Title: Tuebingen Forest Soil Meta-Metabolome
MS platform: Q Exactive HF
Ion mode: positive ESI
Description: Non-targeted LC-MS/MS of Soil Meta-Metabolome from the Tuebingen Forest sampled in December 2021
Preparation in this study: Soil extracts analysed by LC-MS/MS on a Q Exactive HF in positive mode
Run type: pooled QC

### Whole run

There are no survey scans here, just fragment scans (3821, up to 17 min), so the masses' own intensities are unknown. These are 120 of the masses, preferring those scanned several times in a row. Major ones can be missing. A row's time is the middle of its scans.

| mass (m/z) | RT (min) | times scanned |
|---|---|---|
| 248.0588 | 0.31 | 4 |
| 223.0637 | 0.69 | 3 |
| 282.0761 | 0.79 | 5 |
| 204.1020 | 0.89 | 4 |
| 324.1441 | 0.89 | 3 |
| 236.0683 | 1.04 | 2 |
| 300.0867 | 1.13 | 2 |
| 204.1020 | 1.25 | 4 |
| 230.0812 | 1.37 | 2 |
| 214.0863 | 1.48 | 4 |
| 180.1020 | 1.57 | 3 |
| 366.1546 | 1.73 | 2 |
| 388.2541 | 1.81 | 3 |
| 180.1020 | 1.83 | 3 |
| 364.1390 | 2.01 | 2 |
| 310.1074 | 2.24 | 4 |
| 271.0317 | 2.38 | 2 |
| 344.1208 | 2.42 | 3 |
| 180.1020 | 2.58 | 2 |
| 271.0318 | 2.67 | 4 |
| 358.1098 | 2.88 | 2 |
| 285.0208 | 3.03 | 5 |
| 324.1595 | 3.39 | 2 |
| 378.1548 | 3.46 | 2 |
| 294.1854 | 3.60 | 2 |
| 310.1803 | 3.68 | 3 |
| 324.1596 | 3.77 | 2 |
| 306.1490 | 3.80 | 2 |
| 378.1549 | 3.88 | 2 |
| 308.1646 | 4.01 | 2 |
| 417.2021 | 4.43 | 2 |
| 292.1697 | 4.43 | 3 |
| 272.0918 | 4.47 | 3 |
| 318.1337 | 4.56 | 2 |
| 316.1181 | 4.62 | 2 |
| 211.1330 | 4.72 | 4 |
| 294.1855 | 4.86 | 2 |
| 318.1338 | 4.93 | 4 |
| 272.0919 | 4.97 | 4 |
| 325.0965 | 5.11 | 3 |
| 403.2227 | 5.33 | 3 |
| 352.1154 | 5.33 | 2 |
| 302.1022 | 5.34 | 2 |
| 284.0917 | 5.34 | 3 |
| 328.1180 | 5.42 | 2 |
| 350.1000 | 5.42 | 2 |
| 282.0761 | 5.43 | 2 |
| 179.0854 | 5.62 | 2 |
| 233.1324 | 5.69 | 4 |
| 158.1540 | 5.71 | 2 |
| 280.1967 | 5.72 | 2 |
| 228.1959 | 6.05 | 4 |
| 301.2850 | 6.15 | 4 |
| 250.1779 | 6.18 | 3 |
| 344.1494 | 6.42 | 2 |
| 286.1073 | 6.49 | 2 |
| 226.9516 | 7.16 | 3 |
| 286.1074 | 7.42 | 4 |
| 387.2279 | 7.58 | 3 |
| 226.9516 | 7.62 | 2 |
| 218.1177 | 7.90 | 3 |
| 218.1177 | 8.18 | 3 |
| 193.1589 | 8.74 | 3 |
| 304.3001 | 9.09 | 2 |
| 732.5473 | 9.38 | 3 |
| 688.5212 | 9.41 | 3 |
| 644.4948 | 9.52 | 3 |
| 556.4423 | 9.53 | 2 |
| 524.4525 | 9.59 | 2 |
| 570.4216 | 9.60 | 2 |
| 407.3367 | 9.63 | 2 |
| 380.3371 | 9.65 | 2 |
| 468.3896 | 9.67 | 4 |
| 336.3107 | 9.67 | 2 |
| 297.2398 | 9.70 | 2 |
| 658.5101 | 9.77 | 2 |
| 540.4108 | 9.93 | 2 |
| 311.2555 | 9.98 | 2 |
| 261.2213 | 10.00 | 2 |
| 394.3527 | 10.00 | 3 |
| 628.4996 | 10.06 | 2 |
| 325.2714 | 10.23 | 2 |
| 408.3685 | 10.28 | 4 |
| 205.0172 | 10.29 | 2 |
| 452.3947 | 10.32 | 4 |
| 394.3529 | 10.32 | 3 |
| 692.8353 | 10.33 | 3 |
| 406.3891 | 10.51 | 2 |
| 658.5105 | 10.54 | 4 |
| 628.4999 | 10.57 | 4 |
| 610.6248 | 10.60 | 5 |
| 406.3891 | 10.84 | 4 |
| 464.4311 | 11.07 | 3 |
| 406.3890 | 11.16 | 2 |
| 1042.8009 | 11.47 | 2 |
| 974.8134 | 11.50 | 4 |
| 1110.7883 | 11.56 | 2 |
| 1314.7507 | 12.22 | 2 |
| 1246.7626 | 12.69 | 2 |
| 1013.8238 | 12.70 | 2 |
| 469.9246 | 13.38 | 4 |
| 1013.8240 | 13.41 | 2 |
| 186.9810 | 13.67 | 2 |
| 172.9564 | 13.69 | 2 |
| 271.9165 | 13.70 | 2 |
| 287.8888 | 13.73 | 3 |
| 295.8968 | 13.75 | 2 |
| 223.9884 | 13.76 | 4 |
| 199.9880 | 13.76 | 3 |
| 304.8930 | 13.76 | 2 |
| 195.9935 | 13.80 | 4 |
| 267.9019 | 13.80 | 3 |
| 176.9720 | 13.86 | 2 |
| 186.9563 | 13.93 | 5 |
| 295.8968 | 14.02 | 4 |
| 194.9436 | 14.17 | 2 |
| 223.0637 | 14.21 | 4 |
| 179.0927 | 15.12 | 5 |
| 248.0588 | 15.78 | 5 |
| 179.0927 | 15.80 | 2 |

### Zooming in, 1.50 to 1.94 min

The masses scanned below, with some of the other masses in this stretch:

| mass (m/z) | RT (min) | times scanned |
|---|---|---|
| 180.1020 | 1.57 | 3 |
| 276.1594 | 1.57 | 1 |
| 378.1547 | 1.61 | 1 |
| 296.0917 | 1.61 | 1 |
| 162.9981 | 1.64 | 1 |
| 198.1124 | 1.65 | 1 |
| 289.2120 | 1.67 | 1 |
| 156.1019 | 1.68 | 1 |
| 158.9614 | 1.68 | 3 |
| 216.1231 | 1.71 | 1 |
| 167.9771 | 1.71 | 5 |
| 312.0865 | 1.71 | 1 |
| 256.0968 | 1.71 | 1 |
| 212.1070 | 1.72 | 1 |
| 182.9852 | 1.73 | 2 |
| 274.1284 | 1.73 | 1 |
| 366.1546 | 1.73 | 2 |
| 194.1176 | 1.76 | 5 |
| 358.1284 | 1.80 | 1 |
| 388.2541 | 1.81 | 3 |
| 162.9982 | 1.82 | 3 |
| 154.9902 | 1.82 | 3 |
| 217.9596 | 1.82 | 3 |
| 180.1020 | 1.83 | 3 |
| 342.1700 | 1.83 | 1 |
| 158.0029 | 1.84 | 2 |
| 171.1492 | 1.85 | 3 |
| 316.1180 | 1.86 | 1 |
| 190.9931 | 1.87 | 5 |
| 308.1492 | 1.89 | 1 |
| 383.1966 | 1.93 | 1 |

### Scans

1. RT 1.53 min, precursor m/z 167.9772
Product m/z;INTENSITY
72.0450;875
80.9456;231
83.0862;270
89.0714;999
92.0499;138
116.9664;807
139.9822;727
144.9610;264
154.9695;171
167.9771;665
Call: Precursor loses CO to 139.9822.

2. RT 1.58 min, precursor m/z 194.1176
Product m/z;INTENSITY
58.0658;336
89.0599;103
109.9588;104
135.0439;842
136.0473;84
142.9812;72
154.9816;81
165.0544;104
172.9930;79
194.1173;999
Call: C11H16NO2+; most likely C11H15NO2 as [M+H]+. No structure assigned.
Peak assignments:
  58.0658: C3H8N+
  135.0439: C8H7O2+
  194.1173: C11H16NO2+ (precursor)

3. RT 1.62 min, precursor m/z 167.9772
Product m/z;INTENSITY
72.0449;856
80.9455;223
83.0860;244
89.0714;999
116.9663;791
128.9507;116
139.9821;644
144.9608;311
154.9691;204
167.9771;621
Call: Precursor loses CO to 139.9821.

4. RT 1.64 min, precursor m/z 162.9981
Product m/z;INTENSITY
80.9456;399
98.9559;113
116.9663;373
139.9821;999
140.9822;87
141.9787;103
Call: Reads as inorganic or metal-containing ion.

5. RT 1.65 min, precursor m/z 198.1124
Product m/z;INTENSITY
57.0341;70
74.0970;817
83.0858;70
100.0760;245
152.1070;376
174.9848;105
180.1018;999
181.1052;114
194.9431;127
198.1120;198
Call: C10H16NO3+; most likely C10H15NO3 as [M+H]+. No structure assigned.
Peak assignments:
  57.0341: C3H5O+
  74.0970: C4H12N+
  83.0858: C6H11+
  100.0760: C5H10NO+
  152.1070: C9H14NO+
  180.1018: C10H14NO2+
  198.1120: C10H16NO3+ (precursor)

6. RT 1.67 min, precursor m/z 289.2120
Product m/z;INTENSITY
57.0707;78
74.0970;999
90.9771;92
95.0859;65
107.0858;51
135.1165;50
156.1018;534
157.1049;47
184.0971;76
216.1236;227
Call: Best ion formula, uncertain: C14H29N2O4+. This scan alone may not settle the call.
Peak assignments:
  57.0707: C4H9+
  74.0970: C4H12N+
  95.0859: C7H11+
  107.0858: C8H11+
  135.1165: C10H15+
  156.1018: C8H14NO2+
  216.1236: C10H18NO4+

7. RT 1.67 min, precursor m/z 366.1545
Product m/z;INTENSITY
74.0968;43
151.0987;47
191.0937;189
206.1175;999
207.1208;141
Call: Best ion formula, uncertain: C18H24NO7+.
Peak assignments:
  74.0968: C4H12N+
  191.0937: C11H13NO2+•
  206.1175: C12H16NO2+

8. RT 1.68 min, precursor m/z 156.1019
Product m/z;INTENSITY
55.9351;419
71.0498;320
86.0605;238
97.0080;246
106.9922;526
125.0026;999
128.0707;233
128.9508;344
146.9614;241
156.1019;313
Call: Best ion formula, uncertain: C8H14NO2+. Much of the strong signal is not assigned to this ion.

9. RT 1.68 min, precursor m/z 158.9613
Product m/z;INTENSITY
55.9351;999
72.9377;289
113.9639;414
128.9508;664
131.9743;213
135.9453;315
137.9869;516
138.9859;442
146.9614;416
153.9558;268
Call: Reads as salt cluster ion.

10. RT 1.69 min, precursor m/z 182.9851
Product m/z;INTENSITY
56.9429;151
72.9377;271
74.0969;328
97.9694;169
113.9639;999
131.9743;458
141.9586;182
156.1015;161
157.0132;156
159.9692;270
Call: Reads as inorganic or metal-containing ion.

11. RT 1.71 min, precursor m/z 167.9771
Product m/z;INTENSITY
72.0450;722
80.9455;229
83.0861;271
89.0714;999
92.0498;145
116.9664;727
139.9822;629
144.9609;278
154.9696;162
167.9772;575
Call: Precursor loses CO to 139.9822.

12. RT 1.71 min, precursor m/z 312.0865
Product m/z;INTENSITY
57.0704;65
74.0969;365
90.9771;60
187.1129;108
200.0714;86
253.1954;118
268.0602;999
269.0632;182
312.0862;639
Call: Formula candidates: C17H14NO5+ 0.87. If C17H14NO5+: fragment formulas: 268.0602 C15H10NO4+, 200.0714 C12H10NO2+.

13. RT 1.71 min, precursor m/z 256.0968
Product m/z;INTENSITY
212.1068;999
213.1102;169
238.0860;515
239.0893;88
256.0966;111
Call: C15H14NO3+; most likely C15H13NO3 as [M+H]+. No structure assigned.
Peak assignments:
  212.1068: C14H14NO+
  238.0860: C15H12NO2+
  256.0966: C15H14NO3+ (precursor)

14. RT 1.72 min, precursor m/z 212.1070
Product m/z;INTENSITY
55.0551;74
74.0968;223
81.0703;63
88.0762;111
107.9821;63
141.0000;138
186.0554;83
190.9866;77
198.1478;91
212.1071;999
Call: Best ion formula, uncertain: C14H14NO+.

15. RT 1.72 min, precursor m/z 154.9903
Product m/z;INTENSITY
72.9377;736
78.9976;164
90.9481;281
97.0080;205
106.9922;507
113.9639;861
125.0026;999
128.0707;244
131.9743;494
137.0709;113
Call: Likely iron adduct ion: FeC4H7N2O+.

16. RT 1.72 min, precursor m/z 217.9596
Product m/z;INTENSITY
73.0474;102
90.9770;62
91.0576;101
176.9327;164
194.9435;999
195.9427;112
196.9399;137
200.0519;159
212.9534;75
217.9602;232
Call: Reads as inorganic or metal-containing ion. This scan alone may not settle the call.

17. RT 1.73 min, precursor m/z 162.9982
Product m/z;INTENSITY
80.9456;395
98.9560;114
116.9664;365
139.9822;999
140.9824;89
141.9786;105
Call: Reads as inorganic or metal-containing ion.

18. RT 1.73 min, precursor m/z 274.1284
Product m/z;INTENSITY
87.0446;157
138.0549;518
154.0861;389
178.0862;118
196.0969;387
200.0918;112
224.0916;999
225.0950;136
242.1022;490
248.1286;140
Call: C12H20NO6+; most likely C12H19NO6 as [M+H]+. No structure assigned. Class: Carboxylic acids and derivatives.
Peak assignments:
  87.0446: C4H7O2+
  138.0549: C7H8NO2+
  154.0861: C8H12NO2+
  178.0862: C10H12NO2+
  196.0969: C10H14NO3+
  200.0918: C9H14NO4+
  224.0916: C11H14NO4+
  242.1022: C11H16NO5+

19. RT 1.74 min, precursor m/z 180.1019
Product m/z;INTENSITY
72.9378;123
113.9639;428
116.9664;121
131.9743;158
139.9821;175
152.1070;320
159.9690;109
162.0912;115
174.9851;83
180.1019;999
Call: C10H14NO2+; most likely C10H13NO2 as [M+H]+. No structure assigned.

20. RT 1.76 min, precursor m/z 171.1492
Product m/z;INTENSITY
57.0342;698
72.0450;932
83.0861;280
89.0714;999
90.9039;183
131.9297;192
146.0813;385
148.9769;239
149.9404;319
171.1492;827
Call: C9H19N2O+; most likely C9H18N2O as [M+H]+. No structure assigned.
Peak assignments:
  57.0342: C3H5O+
  72.0450: C3H6NO+
  83.0861: C6H11+
  89.0714: C3H9N2O+
  171.1492: C9H19N2O+ (precursor)

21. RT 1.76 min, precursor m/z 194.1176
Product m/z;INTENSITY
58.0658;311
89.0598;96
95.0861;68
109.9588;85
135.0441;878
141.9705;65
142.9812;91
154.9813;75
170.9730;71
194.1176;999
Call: Best ion formula, uncertain: C11H16NO2+.
Peak assignments:
  58.0658: C3H8N+
  95.0861: C7H11+
  135.0441: C8H7O2+
  194.1176: C11H16NO2+ (precursor)
Ranked candidates for C11H16NO2 [M]+:
  (3-carboxyphenyl)methyl-trimethylazanium, C[N+](C)(C)Cc1cccc(C(=O)O)c1: 47%
  (4-carboxyphenyl)methyl-trimethylazanium, C[N+](C)(C)Cc1ccc(C(=O)O)cc1: 5%
  something else: 48%

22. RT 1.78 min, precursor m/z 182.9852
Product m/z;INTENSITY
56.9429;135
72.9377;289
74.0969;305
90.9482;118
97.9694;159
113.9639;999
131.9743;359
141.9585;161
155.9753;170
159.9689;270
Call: Reads as inorganic or metal-containing ion.

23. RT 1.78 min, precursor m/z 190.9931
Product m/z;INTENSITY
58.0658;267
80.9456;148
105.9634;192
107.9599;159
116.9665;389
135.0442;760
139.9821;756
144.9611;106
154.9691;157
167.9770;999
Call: Reads as inorganic or metal-containing ion.

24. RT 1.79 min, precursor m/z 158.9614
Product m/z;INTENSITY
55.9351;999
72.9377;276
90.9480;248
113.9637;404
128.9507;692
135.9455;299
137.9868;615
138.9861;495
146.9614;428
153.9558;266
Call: Reads as salt cluster ion.

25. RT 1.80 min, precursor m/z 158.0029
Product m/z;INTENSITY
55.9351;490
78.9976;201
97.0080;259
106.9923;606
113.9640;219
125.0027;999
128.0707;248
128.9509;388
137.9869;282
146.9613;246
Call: No annotation.

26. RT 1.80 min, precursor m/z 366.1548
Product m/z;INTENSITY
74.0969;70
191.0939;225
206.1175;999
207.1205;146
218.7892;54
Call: Best ion formula, uncertain: C18H24NO7+.
Peak assignments:
  74.0969: C4H12N+
  191.0939: C11H13NO2+•
  206.1175: C12H16NO2+

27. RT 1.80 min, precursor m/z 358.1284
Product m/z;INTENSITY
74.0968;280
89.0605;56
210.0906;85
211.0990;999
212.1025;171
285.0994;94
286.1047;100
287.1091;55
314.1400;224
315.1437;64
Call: Formula candidates: C19H20NO6+ 0.91. The first would be C19H19NO6 as [M+H]+. If C19H20NO6+: peaks explained: 314.1400 C18H20NO4+, 89.0605 C4H9O2+, 74.0968 C4H12N+. Precursor loses CO2 to 314.1400.

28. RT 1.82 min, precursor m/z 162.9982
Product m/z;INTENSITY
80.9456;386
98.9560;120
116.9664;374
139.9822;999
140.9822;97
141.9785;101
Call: Reads as inorganic or metal-containing ion.

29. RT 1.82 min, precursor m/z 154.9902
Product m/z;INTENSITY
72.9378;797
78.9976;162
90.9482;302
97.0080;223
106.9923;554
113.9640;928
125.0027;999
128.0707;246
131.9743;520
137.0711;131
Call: Likely iron adduct ion: FeC4H7N2O+.

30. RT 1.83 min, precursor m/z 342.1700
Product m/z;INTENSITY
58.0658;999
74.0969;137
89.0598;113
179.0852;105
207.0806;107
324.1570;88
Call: Composition C20H24NO4+; not identified further.
Peak assignments:
  58.0658: C3H8N+
  74.0969: C4H12N+
  179.0852: C14H11+
  207.0806: C15H11O+

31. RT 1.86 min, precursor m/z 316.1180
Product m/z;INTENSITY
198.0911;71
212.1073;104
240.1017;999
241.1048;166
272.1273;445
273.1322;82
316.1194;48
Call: Best ion formula, uncertain: C17H18NO5+.
Peak assignments:
  198.0911: C13H12NO+
  212.1073: C14H14NO+
  240.1017: C15H14NO2+
  316.1194: C17H18NO5+ (precursor)

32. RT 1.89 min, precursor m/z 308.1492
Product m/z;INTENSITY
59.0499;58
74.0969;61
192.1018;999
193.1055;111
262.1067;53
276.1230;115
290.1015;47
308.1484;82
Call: C16H22NO5+; most likely C16H21NO5 as [M+H]+. No structure assigned.
Peak assignments:
  59.0499: C3H7O+
  74.0969: C4H12N+
  192.1018: C11H14NO2+
  276.1230: C15H18NO4+
  308.1484: C16H22NO5+ (precursor)

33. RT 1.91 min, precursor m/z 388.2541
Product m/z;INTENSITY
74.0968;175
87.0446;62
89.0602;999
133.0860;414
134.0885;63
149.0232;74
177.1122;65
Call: Likely Octaethylene glycol, OCCOCCOCCOCCOCCOCCOCCOCCO (C16H34O9, [M+NH4]+). Class: Organooxygen compounds.
Peak assignments:
  87.0446: C4H7O2+
  89.0602: C4H9O2+ (piece *CCOCCO)
  133.0860: C6H13O3+ (piece *CCOCCOCCO)
  149.0232: C8H5O3+
  177.1122: C8H17O4+ (piece *CCOCCOCCOCCO)
Ranked candidates for C16H34O9 [M+NH4]+:
  Octaethylene glycol, OCCOCCOCCOCCOCCOCCOCCOCCO: 89%
  something else: 11%

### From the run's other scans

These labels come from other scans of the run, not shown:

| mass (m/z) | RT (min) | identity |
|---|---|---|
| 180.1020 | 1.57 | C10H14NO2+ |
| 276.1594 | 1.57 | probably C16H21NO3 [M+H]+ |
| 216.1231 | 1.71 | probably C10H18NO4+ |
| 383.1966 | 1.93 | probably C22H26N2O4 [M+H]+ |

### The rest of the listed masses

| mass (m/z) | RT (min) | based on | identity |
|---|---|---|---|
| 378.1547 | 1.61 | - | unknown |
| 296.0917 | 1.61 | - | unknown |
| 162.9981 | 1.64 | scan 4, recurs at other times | probably an inorganic or metal-containing ion (perhaps background, or a peak's tail) |
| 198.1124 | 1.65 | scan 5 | probably C10H15NO3 [M+H]+ |
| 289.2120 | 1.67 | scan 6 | tentatively C14H29N2O4+ |
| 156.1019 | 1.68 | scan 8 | tentatively C8H14NO2+ (the spectrum may be mixed) |
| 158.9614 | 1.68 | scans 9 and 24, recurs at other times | probably a salt cluster ion (perhaps background, or a peak's tail) |
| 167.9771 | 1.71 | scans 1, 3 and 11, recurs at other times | unknown (perhaps background, or a peak's tail) |
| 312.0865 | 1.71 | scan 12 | unknown |
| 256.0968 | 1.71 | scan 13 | probably C15H13NO3 [M+H]+ |
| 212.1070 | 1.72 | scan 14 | tentatively C14H14NO+ |
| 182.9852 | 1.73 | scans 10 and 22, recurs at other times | probably an inorganic or metal-containing ion (perhaps background, or a peak's tail) |
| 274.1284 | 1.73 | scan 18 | probably C12H19NO6 [M+H]+ |
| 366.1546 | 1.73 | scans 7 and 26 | tentatively C18H24NO7+ |
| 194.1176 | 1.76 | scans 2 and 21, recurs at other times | probably C11H15NO2 [M+H]+ (perhaps background, or a peak's tail) |
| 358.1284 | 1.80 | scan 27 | unknown |
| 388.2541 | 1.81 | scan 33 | likely Octaethylene glycol, C16H34O9 [M+NH4]+, usually a lab contaminant |
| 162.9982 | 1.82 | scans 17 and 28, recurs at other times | probably an inorganic or metal-containing ion (perhaps background, or a peak's tail) |
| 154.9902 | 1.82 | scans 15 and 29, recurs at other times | probably an iron adduct ion (perhaps background, or a peak's tail) |
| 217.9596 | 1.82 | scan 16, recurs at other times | probably an inorganic or metal-containing ion (perhaps background, or a peak's tail) |
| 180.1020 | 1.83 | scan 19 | probably C10H13NO2 [M+H]+ |
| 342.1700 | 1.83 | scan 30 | C20H24NO4+ |
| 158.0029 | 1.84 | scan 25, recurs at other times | unknown (perhaps background, or a peak's tail) |
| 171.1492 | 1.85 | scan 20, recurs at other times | probably C9H18N2O [M+H]+ (perhaps background, or a peak's tail) |
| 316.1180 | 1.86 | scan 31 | tentatively C17H18NO5+ |
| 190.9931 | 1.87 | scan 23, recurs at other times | probably an inorganic or metal-containing ion (perhaps background, or a peak's tail) |
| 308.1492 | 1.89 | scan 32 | probably C16H21NO5 [M+H]+ |